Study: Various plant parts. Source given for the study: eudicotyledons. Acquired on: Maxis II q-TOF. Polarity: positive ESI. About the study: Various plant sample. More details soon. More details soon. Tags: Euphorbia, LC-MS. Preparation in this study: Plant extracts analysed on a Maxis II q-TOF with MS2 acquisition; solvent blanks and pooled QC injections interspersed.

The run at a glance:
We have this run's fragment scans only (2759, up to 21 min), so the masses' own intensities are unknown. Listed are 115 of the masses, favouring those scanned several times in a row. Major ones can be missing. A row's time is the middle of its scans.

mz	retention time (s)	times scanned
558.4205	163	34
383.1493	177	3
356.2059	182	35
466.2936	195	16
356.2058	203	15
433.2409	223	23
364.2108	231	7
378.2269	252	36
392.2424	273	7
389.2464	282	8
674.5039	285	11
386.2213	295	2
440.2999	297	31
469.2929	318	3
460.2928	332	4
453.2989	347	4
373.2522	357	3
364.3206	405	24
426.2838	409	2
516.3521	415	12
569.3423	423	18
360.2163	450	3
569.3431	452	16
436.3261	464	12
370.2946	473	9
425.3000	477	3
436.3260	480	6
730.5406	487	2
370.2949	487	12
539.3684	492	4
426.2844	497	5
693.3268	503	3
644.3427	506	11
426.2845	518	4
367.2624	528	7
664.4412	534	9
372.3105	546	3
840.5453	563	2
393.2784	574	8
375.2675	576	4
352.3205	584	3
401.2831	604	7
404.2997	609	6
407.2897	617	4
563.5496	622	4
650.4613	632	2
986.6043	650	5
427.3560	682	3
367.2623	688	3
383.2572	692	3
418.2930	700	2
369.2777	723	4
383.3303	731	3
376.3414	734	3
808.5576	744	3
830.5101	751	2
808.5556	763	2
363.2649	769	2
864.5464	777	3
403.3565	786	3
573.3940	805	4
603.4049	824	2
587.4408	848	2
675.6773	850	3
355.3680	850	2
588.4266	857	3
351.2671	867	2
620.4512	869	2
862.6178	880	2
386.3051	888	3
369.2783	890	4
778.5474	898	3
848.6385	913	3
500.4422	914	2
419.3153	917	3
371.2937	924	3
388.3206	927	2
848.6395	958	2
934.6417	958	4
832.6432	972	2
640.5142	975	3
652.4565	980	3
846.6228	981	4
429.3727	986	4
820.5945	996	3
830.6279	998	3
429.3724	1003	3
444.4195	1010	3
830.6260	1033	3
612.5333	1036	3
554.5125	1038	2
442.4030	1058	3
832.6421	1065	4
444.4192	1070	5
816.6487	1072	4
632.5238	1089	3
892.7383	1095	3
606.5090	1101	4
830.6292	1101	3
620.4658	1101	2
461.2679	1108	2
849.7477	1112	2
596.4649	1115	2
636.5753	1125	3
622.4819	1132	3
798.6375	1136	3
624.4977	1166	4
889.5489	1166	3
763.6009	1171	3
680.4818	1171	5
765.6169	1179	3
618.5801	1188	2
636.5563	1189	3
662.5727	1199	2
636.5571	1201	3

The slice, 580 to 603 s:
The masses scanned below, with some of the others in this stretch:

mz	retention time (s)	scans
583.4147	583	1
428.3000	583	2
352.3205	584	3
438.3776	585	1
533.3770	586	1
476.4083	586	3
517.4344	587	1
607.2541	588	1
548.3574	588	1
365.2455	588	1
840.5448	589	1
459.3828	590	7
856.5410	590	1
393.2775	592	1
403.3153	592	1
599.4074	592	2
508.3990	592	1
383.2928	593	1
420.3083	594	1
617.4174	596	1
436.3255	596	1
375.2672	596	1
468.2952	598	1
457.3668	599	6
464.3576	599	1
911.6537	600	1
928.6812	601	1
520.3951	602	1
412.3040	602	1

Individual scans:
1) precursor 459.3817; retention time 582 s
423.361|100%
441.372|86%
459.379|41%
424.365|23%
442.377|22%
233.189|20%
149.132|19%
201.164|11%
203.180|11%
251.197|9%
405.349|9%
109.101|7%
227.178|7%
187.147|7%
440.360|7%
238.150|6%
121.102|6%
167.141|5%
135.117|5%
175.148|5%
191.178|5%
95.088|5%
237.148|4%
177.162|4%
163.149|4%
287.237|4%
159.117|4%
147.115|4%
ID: Ion formula C30H51O3+; adduct and structure open.
Fragment ions:
  109.101 = C8H13+
  187.147 = C14H19+
  201.164 = C15H21+
  227.178 = C17H23+
  233.189 = C16H25O+
  237.148 = C14H21O3+
  287.237 = C20H31O+
  405.349 = C30H45+ (3 H2O lost)
  423.361 = C30H47O+ (2 H2O lost)
  441.372 = C30H49O2+ (H2O lost)
  459.379 = C30H51O3+ precursor

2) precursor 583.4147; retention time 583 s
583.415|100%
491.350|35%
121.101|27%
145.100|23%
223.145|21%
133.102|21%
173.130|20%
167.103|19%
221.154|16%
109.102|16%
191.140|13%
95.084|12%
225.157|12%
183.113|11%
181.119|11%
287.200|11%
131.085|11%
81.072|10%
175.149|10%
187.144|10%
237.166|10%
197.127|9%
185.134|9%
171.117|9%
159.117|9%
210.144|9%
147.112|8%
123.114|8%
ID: Ion formula probably C40H55O3+.

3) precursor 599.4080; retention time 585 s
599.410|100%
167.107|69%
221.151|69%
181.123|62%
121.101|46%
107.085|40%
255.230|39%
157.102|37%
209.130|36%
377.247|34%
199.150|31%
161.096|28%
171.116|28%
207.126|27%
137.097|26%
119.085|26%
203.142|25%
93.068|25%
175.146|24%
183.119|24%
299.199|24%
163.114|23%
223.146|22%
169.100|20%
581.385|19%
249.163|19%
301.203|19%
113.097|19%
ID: Ion formula probably C40H55O4+.

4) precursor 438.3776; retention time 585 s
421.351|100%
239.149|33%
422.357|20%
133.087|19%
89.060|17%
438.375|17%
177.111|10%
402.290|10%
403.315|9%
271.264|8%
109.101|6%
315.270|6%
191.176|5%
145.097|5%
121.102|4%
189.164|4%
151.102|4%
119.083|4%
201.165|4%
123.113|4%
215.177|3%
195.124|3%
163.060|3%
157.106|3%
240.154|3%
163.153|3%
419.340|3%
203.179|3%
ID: Likely formula C23H48O6 ([M+NH4]+, ion C23H52NO6+).
Chance of each structure for C23H48O6 [M+NH4]+:
  2-[2-[2-[2-(2-tridecoxyethoxy)ethoxy]ethoxy]ethoxy]ethanol, CCCCCCCCCCCCCOCCOCCOCCOCCOCCO (37%)
  CCCCCCCCCCC(C)COCCOCCOCCOCCOCCO (in silico) (3%)
  other (60%)
Fragment ions:
  109.101 = C8H13+
  239.149 = C10H23O6+
  421.351 = C23H49O6+ (NH3 lost)
  438.375 = C23H52NO6+ precursor

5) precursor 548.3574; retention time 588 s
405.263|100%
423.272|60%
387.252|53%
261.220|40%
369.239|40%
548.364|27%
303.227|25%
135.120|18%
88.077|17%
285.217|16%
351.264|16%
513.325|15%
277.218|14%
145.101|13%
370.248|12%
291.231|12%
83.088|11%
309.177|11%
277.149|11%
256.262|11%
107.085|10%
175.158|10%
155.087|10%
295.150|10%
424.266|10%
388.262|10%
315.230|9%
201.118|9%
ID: Ion formula probably C31H50NO7+. This scan alone may not settle the call.
Fragment ions:
  107.085 = C8H11+
  145.101 = C11H13+
  256.262 = C16H34NO+
  261.220 = C18H29O+
  291.231 = C19H31O2+
  315.230 = C21H31O2+
  370.248 = C24H34O3+•
  387.252 = C24H35O4+
  405.263 = C24H37O5+
  423.272 = C24H39O6+
  424.266 = C23H38NO6+

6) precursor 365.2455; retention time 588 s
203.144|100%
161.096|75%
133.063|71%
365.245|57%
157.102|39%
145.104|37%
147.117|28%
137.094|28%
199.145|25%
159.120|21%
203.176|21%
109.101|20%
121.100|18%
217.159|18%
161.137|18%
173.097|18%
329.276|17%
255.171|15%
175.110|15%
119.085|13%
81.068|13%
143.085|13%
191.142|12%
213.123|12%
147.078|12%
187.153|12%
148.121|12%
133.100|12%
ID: Fragments with one fitting formula: 143.085 C11H11+, 119.085 C9H11+, 109.101 C8H13+.

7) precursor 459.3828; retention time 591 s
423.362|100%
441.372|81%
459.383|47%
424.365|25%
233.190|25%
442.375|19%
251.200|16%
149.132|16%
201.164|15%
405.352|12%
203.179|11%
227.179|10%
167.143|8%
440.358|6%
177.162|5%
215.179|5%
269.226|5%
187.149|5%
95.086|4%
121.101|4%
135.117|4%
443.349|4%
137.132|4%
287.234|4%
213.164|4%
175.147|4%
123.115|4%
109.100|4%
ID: Ion formula C30H51O3+; adduct and structure open.
Fragment ions:
  95.086 = C7H11+
  137.132 = C10H17+
  167.143 = C11H19O+
  177.162 = C13H21+
  203.179 = C15H23+
  215.179 = C16H23+
  227.179 = C17H23+
  233.190 = C16H25O+
  251.200 = C16H27O2+
  269.226 = C20H29+
  405.352 = C30H45+ (3 H2O lost)
  423.362 = C30H47O+ (2 H2O lost)
  441.372 = C30H49O2+ (H2O lost)
  443.349 = C29H47O3+ (CH4 lost)
  459.383 = C30H51O3+ precursor

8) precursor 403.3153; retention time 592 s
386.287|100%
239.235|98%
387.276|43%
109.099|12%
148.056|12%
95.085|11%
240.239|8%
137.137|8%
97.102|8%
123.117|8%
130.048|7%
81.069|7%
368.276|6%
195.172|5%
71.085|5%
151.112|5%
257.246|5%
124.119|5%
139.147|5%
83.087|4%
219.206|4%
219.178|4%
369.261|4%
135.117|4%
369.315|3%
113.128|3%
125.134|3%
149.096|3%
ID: Ion formula probably C21H43N2O5+.
Fragment ions:
  71.085 = C5H11+
  81.069 = C6H9+
  95.085 = C7H11+
  139.147 = C10H19+
  219.206 = C11H27N2O2+
  239.235 = C16H31O+
  257.246 = C16H33O2+
  386.287 = C21H40NO5+ (NH3 lost)

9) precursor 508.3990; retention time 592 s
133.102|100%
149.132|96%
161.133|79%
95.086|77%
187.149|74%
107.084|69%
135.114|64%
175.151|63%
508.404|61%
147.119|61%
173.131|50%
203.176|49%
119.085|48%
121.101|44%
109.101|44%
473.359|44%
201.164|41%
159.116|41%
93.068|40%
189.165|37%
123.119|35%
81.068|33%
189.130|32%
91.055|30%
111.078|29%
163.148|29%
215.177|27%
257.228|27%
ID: Ion formula probably C30H54NO5+.

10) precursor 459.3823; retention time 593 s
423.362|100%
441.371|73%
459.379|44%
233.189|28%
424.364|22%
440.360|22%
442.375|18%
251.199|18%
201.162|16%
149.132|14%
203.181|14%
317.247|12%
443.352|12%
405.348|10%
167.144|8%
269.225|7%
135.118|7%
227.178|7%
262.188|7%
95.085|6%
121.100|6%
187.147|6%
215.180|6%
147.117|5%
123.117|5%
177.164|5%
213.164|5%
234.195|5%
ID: Ion formula C30H51O3+; adduct and structure open.
Fragment ions:
  95.085 = C7H11+
  187.147 = C14H19+
  201.162 = C15H21+
  213.164 = C16H21+
  227.178 = C17H23+
  233.189 = C16H25O+
  251.199 = C16H27O2+
  269.225 = C20H29+
  317.247 = C21H33O2+
  405.348 = C30H45+ (3 H2O lost)
  423.362 = C30H47O+ (2 H2O lost)
  441.371 = C30H49O2+ (H2O lost)
  443.352 = C29H47O3+ (CH4 lost)
  459.379 = C30H51O3+ precursor

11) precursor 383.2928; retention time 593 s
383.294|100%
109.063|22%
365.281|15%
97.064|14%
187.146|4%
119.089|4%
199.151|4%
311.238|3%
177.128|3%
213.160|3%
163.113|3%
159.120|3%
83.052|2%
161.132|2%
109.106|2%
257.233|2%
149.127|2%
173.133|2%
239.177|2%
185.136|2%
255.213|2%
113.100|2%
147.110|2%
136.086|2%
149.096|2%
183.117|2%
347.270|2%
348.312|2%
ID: Ion formula C26H39O2+; adduct and structure open.

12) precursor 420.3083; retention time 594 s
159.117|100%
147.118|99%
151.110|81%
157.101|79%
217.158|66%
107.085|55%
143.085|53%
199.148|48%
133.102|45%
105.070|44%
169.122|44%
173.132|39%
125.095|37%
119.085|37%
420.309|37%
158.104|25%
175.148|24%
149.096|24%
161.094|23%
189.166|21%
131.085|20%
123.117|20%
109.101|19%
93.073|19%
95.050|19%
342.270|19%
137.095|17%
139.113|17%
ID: Ion formula probably C25H42NO4+. The call may need more than this one scan.
Fragment ions:
  95.050 = C6H7O+
  105.070 = C8H9+
  107.085 = C8H11+
  109.101 = C8H13+
  119.085 = C9H11+
  125.095 = C8H13O+
  131.085 = C10H11+
  137.095 = C9H13O+
  143.085 = C11H11+
  149.096 = C10H13O+
  157.101 = C12H13+
  159.117 = C12H15+
  169.122 = C10H17O2+
  199.148 = C15H19+
  217.158 = C15H21O+
  420.309 = C25H42NO4+ precursor

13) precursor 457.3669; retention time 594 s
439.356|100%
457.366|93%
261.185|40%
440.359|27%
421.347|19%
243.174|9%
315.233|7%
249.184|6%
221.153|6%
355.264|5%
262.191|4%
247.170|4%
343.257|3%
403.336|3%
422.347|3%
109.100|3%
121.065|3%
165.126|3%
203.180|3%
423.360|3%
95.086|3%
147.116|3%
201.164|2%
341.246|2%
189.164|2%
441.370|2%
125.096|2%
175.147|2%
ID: Ion formula C30H49O3+; adduct and structure open.
Fragment ions:
  221.153 = C14H21O2+
  243.174 = C17H23O+
  249.184 = C16H25O2+
  421.347 = C30H45O+ (2 H2O lost)
  439.356 = C30H47O2+ (H2O lost)
  457.366 = C30H49O3+ precursor

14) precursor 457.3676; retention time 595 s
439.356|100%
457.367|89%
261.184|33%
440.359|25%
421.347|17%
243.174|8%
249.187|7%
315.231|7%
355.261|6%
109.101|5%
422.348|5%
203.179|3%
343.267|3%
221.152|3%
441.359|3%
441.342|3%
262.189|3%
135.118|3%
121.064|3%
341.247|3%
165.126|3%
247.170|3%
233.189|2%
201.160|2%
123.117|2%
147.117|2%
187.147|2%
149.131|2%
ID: Ion formula C30H49O3+; adduct and structure open.
Fragment ions:
  109.101 = C8H13+
  243.174 = C17H23O+
  261.184 = C17H25O2+
  315.231 = C21H31O2+
  355.261 = C24H35O2+
  421.347 = C30H45O+ (2 H2O lost)
  439.356 = C30H47O2+ (H2O lost)
  457.367 = C30H49O3+ precursor

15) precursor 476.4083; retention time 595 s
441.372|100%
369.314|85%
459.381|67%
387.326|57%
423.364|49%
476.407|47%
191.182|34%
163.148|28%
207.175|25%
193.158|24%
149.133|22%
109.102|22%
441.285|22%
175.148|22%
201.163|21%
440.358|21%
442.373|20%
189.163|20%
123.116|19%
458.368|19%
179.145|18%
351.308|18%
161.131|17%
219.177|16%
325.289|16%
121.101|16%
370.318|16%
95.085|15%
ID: Likely formula C30H50O3 ([M+NH4]+, ion C30H54NO3+). This scan alone may not settle the call.
Fragment ions:
  95.085 = C7H11+
  163.148 = C12H19+
  189.163 = C14H21+
  193.158 = C13H21O+
  201.163 = C15H21+
  387.326 = C26H43O2+ (C4H11NO lost)
  441.372 = C30H49O2+ (H2O + NH3 lost)
  459.381 = C30H51O3+ (NH3 lost)
  476.407 = C30H54NO3+ precursor

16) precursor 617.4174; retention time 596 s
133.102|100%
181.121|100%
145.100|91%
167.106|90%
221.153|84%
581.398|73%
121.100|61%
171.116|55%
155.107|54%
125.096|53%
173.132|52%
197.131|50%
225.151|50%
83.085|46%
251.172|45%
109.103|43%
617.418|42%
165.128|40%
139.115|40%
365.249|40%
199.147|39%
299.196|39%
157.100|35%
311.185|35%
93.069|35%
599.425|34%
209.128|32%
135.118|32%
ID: Ion formula probably C40H57O5+.
Fragment ions:
  83.085 = C6H11+
  93.069 = C7H9+
  125.096 = C8H13O+
  145.100 = C11H13+
  155.107 = C9H15O2+
  157.100 = C12H13+
  167.106 = C10H15O2+
  171.116 = C13H15+
  181.121 = C11H17O2+
  197.131 = C15H17+
  199.147 = C15H19+
  221.153 = C14H21O2+
  311.185 = C17H27O5+
  581.398 = C40H53O3+ (2 H2O lost)
  617.418 = C40H57O5+ precursor

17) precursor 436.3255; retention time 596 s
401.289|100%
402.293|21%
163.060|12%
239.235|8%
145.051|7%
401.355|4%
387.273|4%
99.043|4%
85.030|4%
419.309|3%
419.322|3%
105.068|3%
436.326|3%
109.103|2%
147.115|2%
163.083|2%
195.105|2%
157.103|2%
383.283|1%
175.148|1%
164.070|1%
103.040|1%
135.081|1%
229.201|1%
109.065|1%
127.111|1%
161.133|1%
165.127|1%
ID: Precursor loses H2O + NH3 to 401.289. Ranked ion formulas (unconfirmed): C22H46NO7+, score 0.49.

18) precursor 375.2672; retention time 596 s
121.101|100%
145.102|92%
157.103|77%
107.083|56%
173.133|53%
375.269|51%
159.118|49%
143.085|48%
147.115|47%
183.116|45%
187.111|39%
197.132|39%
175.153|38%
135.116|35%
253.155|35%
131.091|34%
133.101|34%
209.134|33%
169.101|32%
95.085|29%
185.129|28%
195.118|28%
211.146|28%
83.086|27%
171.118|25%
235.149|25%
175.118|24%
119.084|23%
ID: Ion formula probably C27H35O+. This ion alone may not settle the call.

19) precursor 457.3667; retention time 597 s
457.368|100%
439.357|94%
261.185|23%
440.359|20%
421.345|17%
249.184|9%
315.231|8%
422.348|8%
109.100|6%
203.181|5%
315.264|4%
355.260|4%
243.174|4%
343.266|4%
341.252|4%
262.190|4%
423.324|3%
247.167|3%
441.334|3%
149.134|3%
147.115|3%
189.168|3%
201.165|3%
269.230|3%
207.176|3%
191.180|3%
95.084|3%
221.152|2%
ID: Likely formula C30H48O3 ([M+H]+, ion C30H49O3+).
Fragment ions:
  109.100 = C8H13+
  243.174 = C17H23O+
  249.184 = C16H25O2+
  261.185 = C17H25O2+
  315.231 = C21H31O2+
  421.345 = C30H45O+ (2 H2O lost)
  439.357 = C30H47O2+ (H2O lost)
  457.368 = C30H49O3+ precursor

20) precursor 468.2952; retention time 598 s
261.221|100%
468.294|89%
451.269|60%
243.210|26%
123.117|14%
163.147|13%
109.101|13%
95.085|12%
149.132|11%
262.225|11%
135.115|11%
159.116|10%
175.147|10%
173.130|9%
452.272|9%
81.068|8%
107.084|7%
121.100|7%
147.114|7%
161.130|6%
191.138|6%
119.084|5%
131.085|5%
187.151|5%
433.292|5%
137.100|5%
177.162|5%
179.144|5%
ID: Ion formula probably C25H42NO7+.
Fragment ions:
  95.085 = C7H11+
  109.101 = C8H13+
  131.085 = C10H11+
  159.116 = C12H15+
  163.147 = C12H19+
  243.210 = C18H27+
  261.221 = C18H29O+
  451.269 = C25H39O7+ (NH3 lost)
  468.294 = C25H42NO7+ precursor

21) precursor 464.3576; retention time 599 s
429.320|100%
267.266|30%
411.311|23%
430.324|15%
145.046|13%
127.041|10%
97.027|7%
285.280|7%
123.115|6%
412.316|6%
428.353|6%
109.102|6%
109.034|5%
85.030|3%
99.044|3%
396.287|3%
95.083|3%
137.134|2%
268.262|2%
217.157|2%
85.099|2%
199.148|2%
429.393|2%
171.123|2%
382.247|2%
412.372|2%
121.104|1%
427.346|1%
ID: Likely formula C24H46O7 ([M+NH4]+, ion C24H50NO7+).
Chance of each structure for C24H46O7 [M+NH4]+:
  CCCCCCCCCCCCCCCCCC(=O)OCC1OC(O)C(O)C(O)C1O (21%)
  CCCCCCCCCCCCCCCCCC(=O)OC1C(O)OC(CO)C(O)C1O (5%)
  CCCCCCCCCCCCCCCCCC(=O)OC1C(O)C(O)OC(CO)C1O (4%)
  CCCCCCCCCCCCCCCCCC(=O)OC1C(O)C(O)C(O)C(O)C1O (4%)
  CCCCCCCCCCCCCCCCCC(=O)OCC(O)C(O)C(O)C(O)C=O (3%)
  other (63%)
Fragment ions:
  97.027 = C5H5O2+
  267.266 = C18H35O+
  429.320 = C24H45O6+ (H2O + NH3 lost)

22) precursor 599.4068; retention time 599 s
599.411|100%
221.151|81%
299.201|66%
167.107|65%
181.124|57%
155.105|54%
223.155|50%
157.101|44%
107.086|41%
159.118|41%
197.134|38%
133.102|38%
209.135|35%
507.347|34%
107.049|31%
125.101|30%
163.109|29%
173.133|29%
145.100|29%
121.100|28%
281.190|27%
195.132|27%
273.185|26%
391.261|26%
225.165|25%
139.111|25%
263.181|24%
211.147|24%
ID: Fragments with one fitting formula: 157.101 C12H13+, 107.086 C8H11+, 107.049 C7H7O+.

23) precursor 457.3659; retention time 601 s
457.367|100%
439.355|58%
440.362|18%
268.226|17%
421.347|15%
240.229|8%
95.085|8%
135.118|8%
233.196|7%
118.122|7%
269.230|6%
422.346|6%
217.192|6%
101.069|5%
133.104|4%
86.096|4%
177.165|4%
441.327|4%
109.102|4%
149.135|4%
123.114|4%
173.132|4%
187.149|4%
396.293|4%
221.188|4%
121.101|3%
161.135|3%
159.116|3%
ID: Ion formula C30H49O3+; adduct and structure open.
Chance of each structure for C30H48O3 [M+H]+:
  niloticin, CC(CC(O)C1OC1(C)C)C1CCC2(C)C3=CCC4C(C)(C)C(=O)CCC4(C)C3CCC12C (14%)
  Meliastatin 5, C=C(C)C(O)CCC(C)C1C(O)CC2(C)C3=CCC4C(C)(C)C(=O)CCC4(C)C3CCC12C (5%)
  Karavilagenin E, CC(C)=CC(O)CC(C)C1CCC2(C)C3C=CC45OCC3(CCC12C)C4CCC(O)C5(C)C (4%)
  other (77%)
Fragment ions:
  95.085 = C7H11+
  159.116 = C12H15+
  421.347 = C30H45O+ (2 H2O lost)
  439.355 = C30H47O2+ (H2O lost)
  440.362 = C30H48O2+•
  457.367 = C30H49O3+ precursor

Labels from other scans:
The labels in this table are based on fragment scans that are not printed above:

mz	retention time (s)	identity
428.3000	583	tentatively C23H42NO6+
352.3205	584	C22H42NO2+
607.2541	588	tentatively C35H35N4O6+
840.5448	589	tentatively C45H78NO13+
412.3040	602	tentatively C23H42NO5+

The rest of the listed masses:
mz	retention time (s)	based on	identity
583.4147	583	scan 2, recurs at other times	tentatively C40H55O3+ (perhaps background, or a peak's tail)
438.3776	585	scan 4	probably C23H48O6 [M+NH4]+
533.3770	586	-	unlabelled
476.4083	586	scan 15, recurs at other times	probably C30H50O3 [M+NH4]+ (perhaps background, or a peak's tail)
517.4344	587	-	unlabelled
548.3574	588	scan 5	tentatively C31H50NO7+
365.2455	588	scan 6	unlabelled
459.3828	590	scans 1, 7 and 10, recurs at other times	C30H51O3+ (perhaps background, or a peak's tail)
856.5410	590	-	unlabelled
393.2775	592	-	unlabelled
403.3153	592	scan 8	tentatively C21H43N2O5+
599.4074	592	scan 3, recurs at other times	tentatively C40H55O4+ (perhaps background, or a peak's tail)
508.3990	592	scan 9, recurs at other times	tentatively C30H54NO5+ (perhaps background, or a peak's tail)
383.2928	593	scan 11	probably C26H39O2+
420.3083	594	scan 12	tentatively C25H42NO4+
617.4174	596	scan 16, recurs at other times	tentatively C40H57O5+ (perhaps background, or a peak's tail)
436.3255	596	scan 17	unlabelled
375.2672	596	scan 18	tentatively C27H35O+
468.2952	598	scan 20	tentatively C25H42NO7+
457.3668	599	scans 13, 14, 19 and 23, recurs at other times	probably C30H48O3 [M+H]+ (perhaps background, or a peak's tail)
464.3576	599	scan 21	probably C24H46O7 [M+NH4]+
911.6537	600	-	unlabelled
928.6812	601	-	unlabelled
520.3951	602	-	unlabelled